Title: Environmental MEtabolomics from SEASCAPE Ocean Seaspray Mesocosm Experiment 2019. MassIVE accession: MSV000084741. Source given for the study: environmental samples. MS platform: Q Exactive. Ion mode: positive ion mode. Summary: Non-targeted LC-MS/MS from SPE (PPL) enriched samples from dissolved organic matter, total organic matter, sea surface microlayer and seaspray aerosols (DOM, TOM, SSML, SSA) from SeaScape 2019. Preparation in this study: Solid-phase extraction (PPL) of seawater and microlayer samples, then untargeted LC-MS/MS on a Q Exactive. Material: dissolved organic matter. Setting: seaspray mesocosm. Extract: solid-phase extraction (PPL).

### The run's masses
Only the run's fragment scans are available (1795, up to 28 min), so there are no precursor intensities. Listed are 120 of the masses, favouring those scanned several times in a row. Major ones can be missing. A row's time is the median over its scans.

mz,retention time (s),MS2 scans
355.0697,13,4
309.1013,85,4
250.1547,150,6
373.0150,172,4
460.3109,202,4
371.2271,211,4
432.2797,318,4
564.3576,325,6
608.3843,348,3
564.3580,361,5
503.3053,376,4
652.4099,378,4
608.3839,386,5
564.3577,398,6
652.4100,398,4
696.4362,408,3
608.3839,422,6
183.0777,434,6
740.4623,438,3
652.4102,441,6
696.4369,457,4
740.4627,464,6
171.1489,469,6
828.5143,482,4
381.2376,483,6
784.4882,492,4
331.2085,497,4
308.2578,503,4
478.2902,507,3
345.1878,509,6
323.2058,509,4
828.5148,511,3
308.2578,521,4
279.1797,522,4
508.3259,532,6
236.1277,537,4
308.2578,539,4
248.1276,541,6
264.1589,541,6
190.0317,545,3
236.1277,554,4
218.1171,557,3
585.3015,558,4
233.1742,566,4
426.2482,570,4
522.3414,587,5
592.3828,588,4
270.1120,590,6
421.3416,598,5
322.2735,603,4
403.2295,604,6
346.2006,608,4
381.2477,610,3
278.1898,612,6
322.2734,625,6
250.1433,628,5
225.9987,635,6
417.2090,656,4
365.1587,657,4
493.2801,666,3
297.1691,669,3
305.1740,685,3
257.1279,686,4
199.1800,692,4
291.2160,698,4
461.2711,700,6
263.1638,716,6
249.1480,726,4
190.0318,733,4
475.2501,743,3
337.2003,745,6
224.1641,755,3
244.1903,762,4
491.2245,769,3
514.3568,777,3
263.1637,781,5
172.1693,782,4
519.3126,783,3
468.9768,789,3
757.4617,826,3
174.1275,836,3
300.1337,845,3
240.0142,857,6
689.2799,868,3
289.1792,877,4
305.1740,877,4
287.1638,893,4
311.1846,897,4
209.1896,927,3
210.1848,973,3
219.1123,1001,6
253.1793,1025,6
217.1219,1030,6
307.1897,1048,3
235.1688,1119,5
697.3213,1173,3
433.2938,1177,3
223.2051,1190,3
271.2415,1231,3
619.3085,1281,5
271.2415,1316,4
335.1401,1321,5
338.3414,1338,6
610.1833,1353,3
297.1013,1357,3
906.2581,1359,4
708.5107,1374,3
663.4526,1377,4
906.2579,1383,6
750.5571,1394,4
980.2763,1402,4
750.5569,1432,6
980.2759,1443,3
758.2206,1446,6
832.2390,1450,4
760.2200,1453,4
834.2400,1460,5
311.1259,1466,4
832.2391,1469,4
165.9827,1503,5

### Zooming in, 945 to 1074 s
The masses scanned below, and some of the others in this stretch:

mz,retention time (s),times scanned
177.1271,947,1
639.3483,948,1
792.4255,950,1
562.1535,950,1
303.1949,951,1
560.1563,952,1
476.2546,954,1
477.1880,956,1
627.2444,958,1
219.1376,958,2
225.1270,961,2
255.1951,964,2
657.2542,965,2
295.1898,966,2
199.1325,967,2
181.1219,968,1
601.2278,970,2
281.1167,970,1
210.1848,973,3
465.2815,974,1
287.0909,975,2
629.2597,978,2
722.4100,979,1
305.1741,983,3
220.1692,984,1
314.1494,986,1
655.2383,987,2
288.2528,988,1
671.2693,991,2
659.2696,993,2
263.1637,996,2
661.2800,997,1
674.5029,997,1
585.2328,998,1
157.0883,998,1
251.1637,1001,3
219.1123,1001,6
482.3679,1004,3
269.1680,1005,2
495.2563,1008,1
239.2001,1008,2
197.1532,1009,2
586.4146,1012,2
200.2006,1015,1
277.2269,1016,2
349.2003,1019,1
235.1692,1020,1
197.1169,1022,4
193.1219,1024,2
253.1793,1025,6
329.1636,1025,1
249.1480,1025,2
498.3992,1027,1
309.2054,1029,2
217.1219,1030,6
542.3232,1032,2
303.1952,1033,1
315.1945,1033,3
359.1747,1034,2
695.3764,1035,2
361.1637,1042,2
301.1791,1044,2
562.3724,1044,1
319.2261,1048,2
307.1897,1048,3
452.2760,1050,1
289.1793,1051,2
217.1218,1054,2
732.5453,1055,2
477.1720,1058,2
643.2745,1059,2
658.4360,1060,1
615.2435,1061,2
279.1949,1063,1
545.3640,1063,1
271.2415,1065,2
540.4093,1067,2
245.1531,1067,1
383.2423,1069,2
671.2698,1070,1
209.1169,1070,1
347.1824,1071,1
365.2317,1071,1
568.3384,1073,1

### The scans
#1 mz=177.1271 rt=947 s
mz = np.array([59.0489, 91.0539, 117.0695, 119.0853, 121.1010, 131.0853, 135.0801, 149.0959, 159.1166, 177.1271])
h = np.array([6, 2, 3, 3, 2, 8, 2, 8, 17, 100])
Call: The ion is C12H17O+. Estimated probability 1.00.
Fragment ions:
  59.0489 C3H7O+
  91.0539 C7H7+ loss of C5H10O
  117.0695 C9H9+ loss of C3H8O
  119.0853 C9H11+ loss of C3H6O
  121.1010 C9H13+ loss of C3H4O
  131.0853 C10H11+ loss of C2H6O
  135.0801 C9H11O+ loss of C3H6
  149.0959 C10H13O+ loss of C2H4
  159.1166 C12H15+ loss of H2O
  177.1271 C12H17O+ precursor

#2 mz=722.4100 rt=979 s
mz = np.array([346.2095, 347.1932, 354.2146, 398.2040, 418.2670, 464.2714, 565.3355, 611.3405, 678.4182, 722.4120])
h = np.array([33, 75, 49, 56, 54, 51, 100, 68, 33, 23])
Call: C37H57N5NaO8+; most likely C37H57N5O8 as [M+Na]+. No structure assigned. Estimated probability 0.93.
Fragment ions:
  346.2095 C17H29N3NaO3+
  347.1932 C17H28N2NaO4+
  354.2146 C19H29N3NaO2+
  398.2040 C20H29N3NaO4+
  418.2670 C21H37N3NaO4+
  678.4182 C36H57N5NaO6+ loss of CO2
  722.4120 C37H57N5NaO8+ precursor

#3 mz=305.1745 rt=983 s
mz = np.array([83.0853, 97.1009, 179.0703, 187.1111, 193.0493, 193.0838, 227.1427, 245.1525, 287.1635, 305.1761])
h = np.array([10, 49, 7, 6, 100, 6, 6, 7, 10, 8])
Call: The ion is C18H25O4+. Estimated probability 0.96.
Fragment ions:
  83.0853 C6H11+
  97.1009 C7H13+
  179.0703 C10H11O3+
  187.1111 C13H15O+
  193.0493 C10H9O4+
  227.1427 C16H19O+ loss of C2H6O3
  245.1525 C16H21O2+ loss of C2H4O2
  287.1635 C18H23O3+ loss of H2O
  305.1761 C18H25O4+ precursor

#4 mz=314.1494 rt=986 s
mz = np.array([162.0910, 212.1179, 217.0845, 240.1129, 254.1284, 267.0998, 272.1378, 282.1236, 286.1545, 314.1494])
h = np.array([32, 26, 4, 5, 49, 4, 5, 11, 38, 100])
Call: C17H20N3O3+; most likely C17H19N3O3 as [M+H]+. No structure assigned. Estimated probability 0.76.
Fragment ions:
  162.0910 C10H12NO+
  212.1179 C13H14N3+
  217.0845 C13H13O3+ loss of C4H7N3
  240.1129 C14H14N3O+ loss of C3H6O2
  254.1284 C15H16N3O+ loss of C2H4O2
  272.1378 C15H18N3O2+ loss of C2H2O
  282.1236 C16H16N3O2+ loss of CH4O
  286.1545 C16H20N3O2+ loss of CO
  314.1494 C17H20N3O3+ precursor

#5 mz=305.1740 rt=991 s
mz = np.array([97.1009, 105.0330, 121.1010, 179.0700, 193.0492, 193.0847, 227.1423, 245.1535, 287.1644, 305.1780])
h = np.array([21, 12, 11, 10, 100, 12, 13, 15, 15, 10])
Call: The ion is C18H25O4+. Estimated probability 0.96.
Fragment ions:
  97.1009 C7H13+
  105.0330 C7H5O+
  121.1010 C9H13+
  179.0700 C10H11O3+
  193.0492 C10H9O4+
  193.0847 C11H13O3+
  227.1423 C16H19O+ loss of C2H6O3
  245.1535 C16H21O2+ loss of C2H4O2
  287.1644 C18H23O3+ loss of H2O

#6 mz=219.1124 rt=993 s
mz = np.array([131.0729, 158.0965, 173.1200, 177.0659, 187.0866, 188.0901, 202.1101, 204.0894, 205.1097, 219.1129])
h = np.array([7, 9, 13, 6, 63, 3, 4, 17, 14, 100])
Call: C12H15N2O2+; most likely C12H14N2O2 as [M+H]+. No structure assigned. Estimated probability 0.95.
Fragment ions:
  131.0729 C9H9N+•
  158.0965 C11H12N+ loss of CH3NO2
  177.0659 C9H9N2O2+ loss of C3H6
  187.0866 C11H11N2O+ loss of CH4O
  204.0894 C11H12N2O2+•
  219.1129 C12H15N2O2+ precursor
Chance of each structure for C12H14N2O2 [M+H]+:
  2,2,4-trimethyl-6-nitro-1H-quinoline, CC1=CC(C)(C)Nc2ccc([N+](=O)[O-])cc21, p=0.31
  2,2,4-trimethyl-7-nitro-1H-quinoline, CC1=CC(C)(C)Nc2cc([N+](=O)[O-])ccc21, p=0.21
  1,3,3-trimethyl-2-methylidene-5-nitroindole, C=C1N(C)c2ccc([N+](=O)[O-])cc2C1(C)C, p=0.06
  not listed, p=0.42

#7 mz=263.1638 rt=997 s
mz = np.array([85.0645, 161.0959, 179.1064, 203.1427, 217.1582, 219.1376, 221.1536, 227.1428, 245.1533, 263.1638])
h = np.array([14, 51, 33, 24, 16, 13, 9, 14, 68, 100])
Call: The ion is C16H23O3+. Estimated probability 1.00.
Fragment ions:
  85.0645 C5H9O+
  161.0959 C11H13O+
  179.1064 C11H15O2+ loss of C5H8O
  203.1427 C14H19O+ loss of C2H4O2
  217.1582 C15H21O+ loss of CH2O2
  219.1376 C14H19O2+ loss of C2H4O
  221.1536 C14H21O2+ loss of C2H2O
  227.1428 C16H19O+ loss of 2 H2O
  245.1533 C16H21O2+ loss of H2O
  263.1638 C16H23O3+ precursor

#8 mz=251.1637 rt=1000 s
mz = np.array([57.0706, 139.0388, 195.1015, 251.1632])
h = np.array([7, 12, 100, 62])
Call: The ion is C15H23O3+. Estimated probability 1.00.
Fragment ions:
  57.0706 C4H9+
  139.0388 C7H7O3+
  195.1015 C11H15O3+ loss of C4H8
  251.1632 C15H23O3+ precursor

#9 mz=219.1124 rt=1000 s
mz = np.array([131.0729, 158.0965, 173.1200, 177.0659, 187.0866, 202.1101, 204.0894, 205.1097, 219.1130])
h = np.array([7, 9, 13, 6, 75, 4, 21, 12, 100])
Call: C12H15N2O2+; most likely C12H14N2O2 as [M+H]+. No structure assigned. Estimated probability 0.95.
Fragment ions:
  158.0965 C11H12N+ loss of CH3NO2
  177.0659 C9H9N2O2+ loss of C3H6
  187.0866 C11H11N2O+ loss of CH4O
  204.0894 C11H12N2O2+•
  219.1130 C12H15N2O2+ precursor
Chance of each structure for C12H14N2O2 [M+H]+:
  2,2,4-trimethyl-6-nitro-1H-quinoline, CC1=CC(C)(C)Nc2ccc([N+](=O)[O-])cc21, p=0.31
  2,2,4-trimethyl-7-nitro-1H-quinoline, CC1=CC(C)(C)Nc2cc([N+](=O)[O-])ccc21, p=0.21
  1,3,3-trimethyl-2-methylidene-5-nitroindole, C=C1N(C)c2ccc([N+](=O)[O-])cc2C1(C)C, p=0.06
  not listed, p=0.42

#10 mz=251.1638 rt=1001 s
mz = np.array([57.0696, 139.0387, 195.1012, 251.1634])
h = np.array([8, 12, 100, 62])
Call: The ion is C15H23O3+. Estimated probability 1.00. Class: Benzene and substituted derivatives.
Fragment ions:
  57.0696 C4H9+
  139.0387 C7H7O3+
  195.1012 C11H15O3+ loss of C4H8
  251.1634 C15H23O3+ precursor

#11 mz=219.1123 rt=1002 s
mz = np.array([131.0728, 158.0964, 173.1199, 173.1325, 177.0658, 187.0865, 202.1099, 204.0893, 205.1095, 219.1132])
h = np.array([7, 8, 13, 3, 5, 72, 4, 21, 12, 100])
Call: C12H15N2O2+; most likely C12H14N2O2 as [M+H]+. No structure assigned. Estimated probability 0.95.
Fragment ions:
  158.0964 C11H12N+ loss of CH3NO2
  177.0658 C9H9N2O2+ loss of C3H6
  187.0865 C11H11N2O+ loss of CH4O
  204.0893 C11H12N2O2+•
  219.1132 C12H15N2O2+ precursor
Chance of each structure for C12H14N2O2 [M+H]+:
  2,2,4-trimethyl-6-nitro-1H-quinoline, CC1=CC(C)(C)Nc2ccc([N+](=O)[O-])cc21, p=0.31
  2,2,4-trimethyl-7-nitro-1H-quinoline, CC1=CC(C)(C)Nc2cc([N+](=O)[O-])ccc21, p=0.21
  1,3,3-trimethyl-2-methylidene-5-nitroindole, C=C1N(C)c2ccc([N+](=O)[O-])cc2C1(C)C, p=0.06
  not listed, p=0.42

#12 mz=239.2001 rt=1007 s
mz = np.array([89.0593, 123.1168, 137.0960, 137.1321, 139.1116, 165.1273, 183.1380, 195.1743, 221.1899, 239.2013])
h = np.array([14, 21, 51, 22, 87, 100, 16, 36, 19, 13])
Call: The ion is C15H27O2+. Estimated probability 1.00.
Fragment ions:
  123.1168 C9H15+
  137.0960 C9H13O+
  137.1321 C10H17+
  139.1116 C9H15O+
  165.1273 C11H17O+ loss of C4H10O
  183.1380 C11H19O2+ loss of C4H8
  195.1743 C13H23O+ loss of C2H4O
  221.1899 C15H25O+ loss of H2O
  239.2013 C15H27O2+ precursor

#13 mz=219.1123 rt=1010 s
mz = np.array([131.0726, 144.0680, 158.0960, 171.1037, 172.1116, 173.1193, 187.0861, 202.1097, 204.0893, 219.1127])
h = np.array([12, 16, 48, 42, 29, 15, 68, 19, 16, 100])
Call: C12H15N2O2+; most likely C12H14N2O2 as [M+H]+. No structure assigned. Estimated probability 0.94.
Fragment ions:
  131.0726 C9H9N+•
  144.0680 C9H8N2+•
  158.0960 C11H12N+ loss of CH3NO2
  187.0861 C11H11N2O+ loss of CH4O
  202.1097 C12H14N2O+•
  204.0893 C11H12N2O2+•
  219.1127 C12H15N2O2+ precursor

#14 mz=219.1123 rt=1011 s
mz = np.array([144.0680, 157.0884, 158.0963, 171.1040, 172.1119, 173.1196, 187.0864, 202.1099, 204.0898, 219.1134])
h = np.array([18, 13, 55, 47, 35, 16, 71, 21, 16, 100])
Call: C12H15N2O2+; most likely C12H14N2O2 as [M+H]+. No structure assigned. Estimated probability 0.94.
Fragment ions:
  144.0680 C9H8N2+•
  157.0884 C11H11N+•
  158.0963 C11H12N+ loss of CH3NO2
  187.0864 C11H11N2O+ loss of CH4O
  202.1099 C12H14N2O+•
  204.0898 C11H12N2O2+•
  219.1134 C12H15N2O2+ precursor

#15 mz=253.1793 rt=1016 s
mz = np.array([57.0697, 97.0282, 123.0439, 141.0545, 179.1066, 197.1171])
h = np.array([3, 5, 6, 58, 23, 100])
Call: The ion is C15H25O3+. Estimated probability 1.00.
Fragment ions:
  97.0282 C5H5O2+
  123.0439 C7H7O2+
  141.0545 C7H9O3+
  179.1066 C11H15O2+ loss of C4H10O
  197.1171 C11H17O3+ loss of C4H8

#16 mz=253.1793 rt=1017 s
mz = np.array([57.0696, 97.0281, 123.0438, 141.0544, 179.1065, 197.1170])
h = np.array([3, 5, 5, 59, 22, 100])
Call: C15H25O3+; most likely C15H24O3 as [M+H]+. No structure assigned. Estimated probability 0.94.
Fragment ions:
  97.0281 C5H5O2+
  123.0438 C7H7O2+
  141.0544 C7H9O3+
  179.1065 C11H15O2+ loss of C4H10O
  197.1170 C11H17O3+ loss of C4H8
Chance of each structure for C15H24O3 [M+H]+:
  5,7-ditert-butyl-8-oxabicyclo[3.2.1]octane-3,6-dione, CC(C)(C)C1C(=O)C2(C(C)(C)C)CC(=O)CC1O2, p=0.09
  CC(C)(C)CC(=O)C=CC=CC(=O)OC(C)(C)C (in silico), p=0.04
  not listed, p=0.87

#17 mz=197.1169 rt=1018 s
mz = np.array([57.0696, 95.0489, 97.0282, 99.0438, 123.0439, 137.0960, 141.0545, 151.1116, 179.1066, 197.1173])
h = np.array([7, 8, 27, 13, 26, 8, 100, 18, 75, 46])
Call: The ion is C11H17O3+. Estimated probability 1.00.
Fragment ions:
  57.0696 C4H9+
  95.0489 C6H7O+
  97.0282 C5H5O2+
  99.0438 C5H7O2+ loss of C6H10O
  123.0439 C7H7O2+ loss of C4H10O
  137.0960 C9H13O+ loss of C2H4O2
  141.0545 C7H9O3+ loss of C4H8
  151.1116 C10H15O+ loss of CH2O2
  179.1066 C11H15O2+ loss of H2O
  197.1173 C11H17O3+ precursor

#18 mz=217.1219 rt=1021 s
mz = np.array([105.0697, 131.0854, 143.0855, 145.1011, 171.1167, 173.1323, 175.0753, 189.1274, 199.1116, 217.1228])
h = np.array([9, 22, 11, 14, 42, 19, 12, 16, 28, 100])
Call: The ion is C14H17O2+. Estimated probability 1.00.
Fragment ions:
  105.0697 C8H9+
  131.0854 C10H11+ loss of C4H6O2
  143.0855 C11H11+ loss of C3H6O2
  145.1011 C11H13+ loss of C3H4O2
  171.1167 C13H15+ loss of CH2O2
  173.1323 C13H17+ loss of CO2
  175.0753 C11H11O2+ loss of C3H6
  189.1274 C13H17O+ loss of CO
  199.1116 C14H15O+ loss of H2O
  217.1228 C14H17O2+ precursor

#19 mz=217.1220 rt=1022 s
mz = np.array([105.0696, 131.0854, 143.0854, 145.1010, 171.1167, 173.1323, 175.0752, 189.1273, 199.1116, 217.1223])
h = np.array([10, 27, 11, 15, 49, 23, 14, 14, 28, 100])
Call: Level 3: related to the [M+H-H2O]+ ion of parthenolide, C=C1C(=O)OC2C1CCC(C)=CCCC1(C)OC21, with -CH2 (-14.0157 Da). Ion formula C14H17O2+. Treat the relationship as a lead only.
Fragment ions:
  105.0696 C8H9+
  131.0854 C10H11+ loss of C4H6O2
  143.0854 C11H11+ loss of C3H6O2
  145.1010 C11H13+ loss of C3H4O2
  171.1167 C13H15+ loss of CH2O2
  173.1323 C13H17+ loss of CO2
  175.0752 C11H11O2+ loss of C3H6
  189.1273 C13H17O+ loss of CO
  199.1116 C14H15O+ loss of H2O
  217.1223 C14H17O2+ precursor

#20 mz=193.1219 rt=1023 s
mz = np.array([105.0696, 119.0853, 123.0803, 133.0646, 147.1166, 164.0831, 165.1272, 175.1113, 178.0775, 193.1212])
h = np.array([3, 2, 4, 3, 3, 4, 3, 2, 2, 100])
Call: The ion is C12H17O2+. Estimated probability 0.99.
Fragment ions:
  105.0696 C8H9+ loss of C4H8O2
  119.0853 C9H11+ loss of C3H6O2
  123.0803 C8H11O+ loss of C4H6O
  133.0646 C9H9O+ loss of C3H8O
  147.1166 C11H15+ loss of CH2O2
  164.0831 C10H12O2+•
  165.1272 C11H17O+ loss of CO
  175.1113 C12H15O+ loss of H2O
  193.1212 C12H17O2+ precursor

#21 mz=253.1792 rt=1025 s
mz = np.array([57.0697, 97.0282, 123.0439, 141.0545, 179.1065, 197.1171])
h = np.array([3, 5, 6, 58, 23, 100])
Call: C15H25O3+; most likely C15H24O3 as [M+H]+. No structure assigned. Estimated probability 0.94.
Fragment ions:
  97.0282 C5H5O2+
  123.0439 C7H7O2+
  141.0545 C7H9O3+
  179.1065 C11H15O2+ loss of C4H10O
  197.1171 C11H17O3+ loss of C4H8
Chance of each structure for C15H24O3 [M+H]+:
  5,7-ditert-butyl-8-oxabicyclo[3.2.1]octane-3,6-dione, CC(C)(C)C1C(=O)C2(C(C)(C)C)CC(=O)CC1O2, p=0.09
  CC(C)(C)CC(=O)C=CC=CC(=O)OC(C)(C)C (in silico), p=0.04
  not listed, p=0.87

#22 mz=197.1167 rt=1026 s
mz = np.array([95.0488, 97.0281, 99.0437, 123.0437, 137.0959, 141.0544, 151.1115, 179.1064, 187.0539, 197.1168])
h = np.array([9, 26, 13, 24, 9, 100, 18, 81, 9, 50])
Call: The ion is C11H17O3+. Estimated probability 1.00.
Fragment ions:
  95.0488 C6H7O+
  97.0281 C5H5O2+
  99.0437 C5H7O2+ loss of C6H10O
  123.0437 C7H7O2+ loss of C4H10O
  137.0959 C9H13O+ loss of C2H4O2
  141.0544 C7H9O3+ loss of C4H8
  151.1115 C10H15O+ loss of CH2O2
  179.1064 C11H15O2+ loss of H2O
  197.1168 C11H17O3+ precursor

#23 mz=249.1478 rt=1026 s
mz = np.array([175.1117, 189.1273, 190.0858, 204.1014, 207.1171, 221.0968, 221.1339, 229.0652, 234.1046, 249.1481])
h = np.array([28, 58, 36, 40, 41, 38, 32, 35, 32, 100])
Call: C15H21O3+; most likely C15H20O3 as [M+H]+. No structure assigned. Estimated probability 0.93.
Fragment ions:
  175.1117 C12H15O+ loss of C3H6O2
  189.1273 C13H17O+ loss of C2H4O2
  249.1481 C15H21O3+ precursor

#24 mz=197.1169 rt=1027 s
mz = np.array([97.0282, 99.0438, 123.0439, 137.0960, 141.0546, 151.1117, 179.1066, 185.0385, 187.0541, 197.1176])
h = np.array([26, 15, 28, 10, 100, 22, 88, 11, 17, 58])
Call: The ion is C11H17O3+. Estimated probability 1.00.
Fragment ions:
  97.0282 C5H5O2+
  99.0438 C5H7O2+ loss of C6H10O
  123.0439 C7H7O2+ loss of C4H10O
  137.0960 C9H13O+ loss of C2H4O2
  141.0546 C7H9O3+ loss of C4H8
  151.1117 C10H15O+ loss of CH2O2
  179.1066 C11H15O2+ loss of H2O
  197.1176 C11H17O3+ precursor

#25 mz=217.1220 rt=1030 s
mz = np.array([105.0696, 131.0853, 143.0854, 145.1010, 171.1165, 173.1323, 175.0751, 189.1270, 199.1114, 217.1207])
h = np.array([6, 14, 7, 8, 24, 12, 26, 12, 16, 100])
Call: The ion is C14H17O2+. Estimated probability 1.00.
Fragment ions:
  105.0696 C8H9+
  131.0853 C10H11+ loss of C4H6O2
  143.0854 C11H11+ loss of C3H6O2
  145.1010 C11H13+ loss of C3H4O2
  171.1165 C13H15+ loss of CH2O2
  173.1323 C13H17+ loss of CO2
  175.0751 C11H11O2+ loss of C3H6
  189.1270 C13H17O+ loss of CO
  199.1114 C14H15O+ loss of H2O
  217.1207 C14H17O2+ precursor

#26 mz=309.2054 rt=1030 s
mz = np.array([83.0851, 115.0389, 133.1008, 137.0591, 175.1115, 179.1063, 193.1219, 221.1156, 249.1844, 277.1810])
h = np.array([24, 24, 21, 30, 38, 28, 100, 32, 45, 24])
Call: The ion is C18H29O4+. Estimated probability 0.99.
Fragment ions:
  83.0851 C6H11+
  115.0389 C5H7O3+
  133.1008 C10H13+
  137.0591 C8H9O2+
  175.1115 C12H15O+
  179.1063 C11H15O2+
  193.1219 C12H17O2+
  249.1844 C16H25O2+ loss of C2H4O2

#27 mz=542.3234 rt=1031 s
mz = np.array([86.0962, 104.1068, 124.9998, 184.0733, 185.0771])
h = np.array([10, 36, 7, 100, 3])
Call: [M+H]+ of LPC 20:5, C28H48NO7P (rule-based lipid annotation).
Fragment ions:
  86.0962 C5H12N+
  104.1068 C5H14NO+
  124.9998 C2H6O4P+
  184.0733 C5H15NO4P+

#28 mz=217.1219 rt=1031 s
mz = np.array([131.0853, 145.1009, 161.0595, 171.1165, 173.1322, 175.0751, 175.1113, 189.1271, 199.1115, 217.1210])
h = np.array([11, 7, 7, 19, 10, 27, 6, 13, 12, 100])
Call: The ion is C14H17O2+. Estimated probability 1.00.
Fragment ions:
  131.0853 C10H11+ loss of C4H6O2
  145.1009 C11H13+ loss of C3H4O2
  161.0595 C10H9O2+ loss of C4H8
  171.1165 C13H15+ loss of CH2O2
  173.1322 C13H17+ loss of CO2
  175.0751 C11H11O2+ loss of C3H6
  175.1113 C12H15O+ loss of C2H2O
  189.1271 C13H17O+ loss of CO
  199.1115 C14H15O+ loss of H2O
  217.1210 C14H17O2+ precursor

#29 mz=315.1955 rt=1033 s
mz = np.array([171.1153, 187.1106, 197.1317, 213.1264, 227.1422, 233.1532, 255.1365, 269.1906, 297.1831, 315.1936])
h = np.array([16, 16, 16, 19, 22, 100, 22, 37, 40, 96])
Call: The ion is C20H27O3+. Estimated probability 1.00.
Fragment ions:
  187.1106 C13H15O+
  197.1317 C15H17+
  213.1264 C15H17O+
  227.1422 C16H19O+ loss of C4H8O2
  233.1532 C15H21O2+ loss of C5H6O
  255.1365 C17H19O2+ loss of C3H8O
  315.1936 C20H27O3+ precursor

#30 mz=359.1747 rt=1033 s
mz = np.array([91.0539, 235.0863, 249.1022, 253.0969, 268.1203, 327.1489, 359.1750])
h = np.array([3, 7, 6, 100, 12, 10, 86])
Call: C23H23N2O2+; most likely C23H22N2O2 as [M+H]+. No structure assigned. Estimated probability 0.88.
Fragment ions:
  235.0863 C15H11N2O+
  249.1022 C16H13N2O+
  253.0969 C15H13N2O2+
  268.1203 C16H16N2O2+•
  327.1489 C22H19N2O+ loss of CH4O
  359.1750 C23H23N2O2+ precursor

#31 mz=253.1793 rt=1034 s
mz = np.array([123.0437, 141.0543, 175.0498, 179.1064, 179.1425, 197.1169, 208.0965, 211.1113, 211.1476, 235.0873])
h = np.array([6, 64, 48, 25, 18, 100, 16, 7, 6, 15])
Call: C15H25O3+; most likely C15H24O3 as [M+H]+. No structure assigned. Estimated probability 0.92.
Fragment ions:
  123.0437 C7H7O2+
  141.0543 C7H9O3+
  179.1064 C11H15O2+ loss of C4H10O
  179.1425 C12H19O+ loss of C3H6O2
  197.1169 C11H17O3+ loss of C4H8

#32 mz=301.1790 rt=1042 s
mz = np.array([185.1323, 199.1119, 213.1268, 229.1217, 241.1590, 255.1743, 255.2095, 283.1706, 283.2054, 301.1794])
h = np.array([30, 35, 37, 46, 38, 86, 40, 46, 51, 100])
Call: The ion is C19H25O3+.

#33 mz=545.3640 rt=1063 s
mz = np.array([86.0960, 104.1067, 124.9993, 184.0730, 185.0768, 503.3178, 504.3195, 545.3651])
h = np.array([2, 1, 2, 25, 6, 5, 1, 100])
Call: Mass differences fit C3H6 to 503.3178. Fragments with one fitting formula: 86.0960 C5H12N+. Formula: undetermined. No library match.

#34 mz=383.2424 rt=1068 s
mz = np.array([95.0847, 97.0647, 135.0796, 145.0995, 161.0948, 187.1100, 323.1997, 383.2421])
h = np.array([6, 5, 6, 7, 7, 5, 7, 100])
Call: Best ion formula, uncertain: C21H35O6+. A better scan would help confirm this. Estimated probability 0.76.
Fragment ions:
  95.0847 C7H11+
  97.0647 C6H9O+
  135.0796 C9H11O+
  161.0948 C11H13O+
  383.2421 C21H35O6+ precursor

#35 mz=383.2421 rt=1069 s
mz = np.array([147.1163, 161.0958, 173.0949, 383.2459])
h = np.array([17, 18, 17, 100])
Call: Best ion formula, uncertain: C21H35O6+. Estimated probability 0.62.
Fragment ions:
  147.1163 C11H15+
  161.0958 C11H13O+
  173.0949 C12H13O+
  383.2459 C21H35O6+ precursor
Chance of each structure for C21H34O6 [M+H]+:
  CCOC1CC(C(C)(C)C)C23C(O)COC2OC2C4(O)C(C)COC4CC123, p=0.14
  not listed, p=0.86

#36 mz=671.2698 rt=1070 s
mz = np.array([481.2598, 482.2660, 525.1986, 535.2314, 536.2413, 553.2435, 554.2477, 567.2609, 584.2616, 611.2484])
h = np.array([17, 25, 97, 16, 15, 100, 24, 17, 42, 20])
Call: Mass differences fit C2H4O2 to 611.2484. Tentative formulas, best first: C36H39N4O9+, score 0.15. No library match.

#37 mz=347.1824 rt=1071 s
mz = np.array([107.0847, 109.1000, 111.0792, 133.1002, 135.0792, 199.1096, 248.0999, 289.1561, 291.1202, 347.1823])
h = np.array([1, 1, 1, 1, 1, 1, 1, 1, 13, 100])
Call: Best ion formula, uncertain: C18H28NaO5+. A better scan would help confirm this. Estimated probability 0.77.
Fragment ions:
  107.0847 C8H11+
  109.1000 C8H13+
  133.1002 C10H13+
  135.0792 C9H11O+
  199.1096 C12H16NaO+
  291.1202 C14H20NaO5+ loss of C4H8
  347.1823 C18H28NaO5+ precursor

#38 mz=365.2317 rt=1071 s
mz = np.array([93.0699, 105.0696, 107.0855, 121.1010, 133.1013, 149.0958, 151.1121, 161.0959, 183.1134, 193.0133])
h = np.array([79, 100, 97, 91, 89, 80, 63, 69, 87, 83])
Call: C21H33O5+; most likely C21H32O5 as [M+H]+. No structure assigned. Estimated probability 0.84.
Fragment ions:
  93.0699 C7H9+
  105.0696 C8H9+
  107.0855 C8H11+
  121.1010 C9H13+
  133.1013 C10H13+
  149.0958 C10H13O+
  151.1121 C10H15O+
  161.0959 C11H13O+

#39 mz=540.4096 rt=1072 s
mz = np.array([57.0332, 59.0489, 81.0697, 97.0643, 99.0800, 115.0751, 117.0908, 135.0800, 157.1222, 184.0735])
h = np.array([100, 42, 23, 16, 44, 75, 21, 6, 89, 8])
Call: C27H58NO9+; most likely C27H54O9 as [M+NH4]+. No structure assigned. Estimated probability 0.88. Class: Organooxygen compounds.
Fragment ions:
  57.0332 C3H5O+
  59.0489 C3H7O+
  81.0697 C6H9+
  97.0643 C6H9O+
  99.0800 C6H11O+
  115.0751 C6H11O2+
  117.0908 C6H13O2+
  135.0800 C9H11O+
  157.1222 C9H17O2+
Chance of each structure for C27H54O9 [M+NH4]+:
  C=CCOCC(C)OCC(C)OCC(C)OCC(C)OCC(C)OCC(C)OCC(C)OCC(C)O (in silico), p=0.19
  C=CCOC(C)COC(C)COC(C)COC(C)COC(C)COC(C)COC(C)COC(C)CO (in silico), p=0.03
  not listed, p=0.78

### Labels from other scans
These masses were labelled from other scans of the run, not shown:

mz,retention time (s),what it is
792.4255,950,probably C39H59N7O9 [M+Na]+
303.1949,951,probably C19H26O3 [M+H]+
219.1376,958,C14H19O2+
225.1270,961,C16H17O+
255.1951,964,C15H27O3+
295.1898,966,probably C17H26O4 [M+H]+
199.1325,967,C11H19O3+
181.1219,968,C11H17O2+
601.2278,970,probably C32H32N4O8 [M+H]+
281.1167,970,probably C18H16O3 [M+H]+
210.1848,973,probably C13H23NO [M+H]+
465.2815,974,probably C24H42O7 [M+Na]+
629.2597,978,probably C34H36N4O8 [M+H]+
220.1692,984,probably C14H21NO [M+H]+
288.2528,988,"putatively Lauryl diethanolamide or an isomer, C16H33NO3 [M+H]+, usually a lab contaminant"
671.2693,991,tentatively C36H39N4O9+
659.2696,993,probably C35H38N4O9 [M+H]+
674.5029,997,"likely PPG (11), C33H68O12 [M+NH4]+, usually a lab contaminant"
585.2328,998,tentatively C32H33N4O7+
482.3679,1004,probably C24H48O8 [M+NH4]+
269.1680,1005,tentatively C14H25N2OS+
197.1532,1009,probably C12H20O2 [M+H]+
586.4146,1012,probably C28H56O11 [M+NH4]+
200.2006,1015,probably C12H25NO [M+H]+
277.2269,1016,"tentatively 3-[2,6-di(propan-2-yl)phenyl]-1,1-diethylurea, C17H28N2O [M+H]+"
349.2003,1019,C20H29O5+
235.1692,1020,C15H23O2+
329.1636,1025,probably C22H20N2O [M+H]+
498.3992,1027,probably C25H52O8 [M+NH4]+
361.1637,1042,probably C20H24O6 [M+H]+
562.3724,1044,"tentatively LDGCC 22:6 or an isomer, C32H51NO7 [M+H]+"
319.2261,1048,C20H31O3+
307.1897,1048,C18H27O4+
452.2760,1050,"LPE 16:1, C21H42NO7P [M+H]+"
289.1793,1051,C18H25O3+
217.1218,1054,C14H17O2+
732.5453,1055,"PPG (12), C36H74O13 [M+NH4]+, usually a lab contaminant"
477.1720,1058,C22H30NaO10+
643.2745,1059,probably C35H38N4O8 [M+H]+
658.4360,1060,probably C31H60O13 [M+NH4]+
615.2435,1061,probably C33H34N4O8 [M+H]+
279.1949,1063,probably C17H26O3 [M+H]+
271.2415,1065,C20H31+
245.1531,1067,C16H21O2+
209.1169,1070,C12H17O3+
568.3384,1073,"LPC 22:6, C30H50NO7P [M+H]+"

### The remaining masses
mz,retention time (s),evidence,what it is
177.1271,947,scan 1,C12H17O+
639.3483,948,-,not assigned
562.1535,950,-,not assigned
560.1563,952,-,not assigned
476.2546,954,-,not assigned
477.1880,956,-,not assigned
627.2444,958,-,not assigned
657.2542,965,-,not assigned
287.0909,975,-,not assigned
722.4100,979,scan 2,probably C37H57N5O8 [M+Na]+
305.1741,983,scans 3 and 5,C18H25O4+
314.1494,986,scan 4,probably C17H19N3O3 [M+H]+
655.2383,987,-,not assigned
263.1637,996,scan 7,C16H23O3+
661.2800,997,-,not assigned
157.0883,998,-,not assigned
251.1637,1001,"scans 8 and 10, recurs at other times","C15H23O3+ (perhaps background, or a peak's tail)"
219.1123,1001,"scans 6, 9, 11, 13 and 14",probably C12H14N2O2 [M+H]+
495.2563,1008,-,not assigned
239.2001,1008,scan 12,C15H27O2+
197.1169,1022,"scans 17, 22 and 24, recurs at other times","C11H17O3+ (perhaps background, or a peak's tail)"
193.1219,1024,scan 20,C12H17O2+
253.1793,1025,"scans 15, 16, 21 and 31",probably C15H24O3 [M+H]+
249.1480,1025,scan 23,probably C15H20O3 [M+H]+
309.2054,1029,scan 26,C18H29O4+
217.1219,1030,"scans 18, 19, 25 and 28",C14H17O2+
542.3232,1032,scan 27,"LPC 20:5, C28H48NO7P [M+H]+"
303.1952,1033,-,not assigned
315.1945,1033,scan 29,C20H27O3+
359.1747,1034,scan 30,probably C23H22N2O2 [M+H]+
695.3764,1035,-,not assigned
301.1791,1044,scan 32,probably C19H25O3+
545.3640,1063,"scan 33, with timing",probably [M+Na]+ of the molecule that gives 540.4093 (C27H54O9)
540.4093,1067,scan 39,probably C27H54O9 [M+NH4]+
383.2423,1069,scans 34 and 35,tentatively C21H35O6+
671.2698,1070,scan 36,not assigned
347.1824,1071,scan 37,tentatively C18H28NaO5+
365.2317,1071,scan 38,probably C21H32O5 [M+H]+

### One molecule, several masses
- At 1067 s, 2 masses probably come from one molecule, C27H54O9: 540.4093 [M+NH4]+ and 545.3640 [M+Na]+.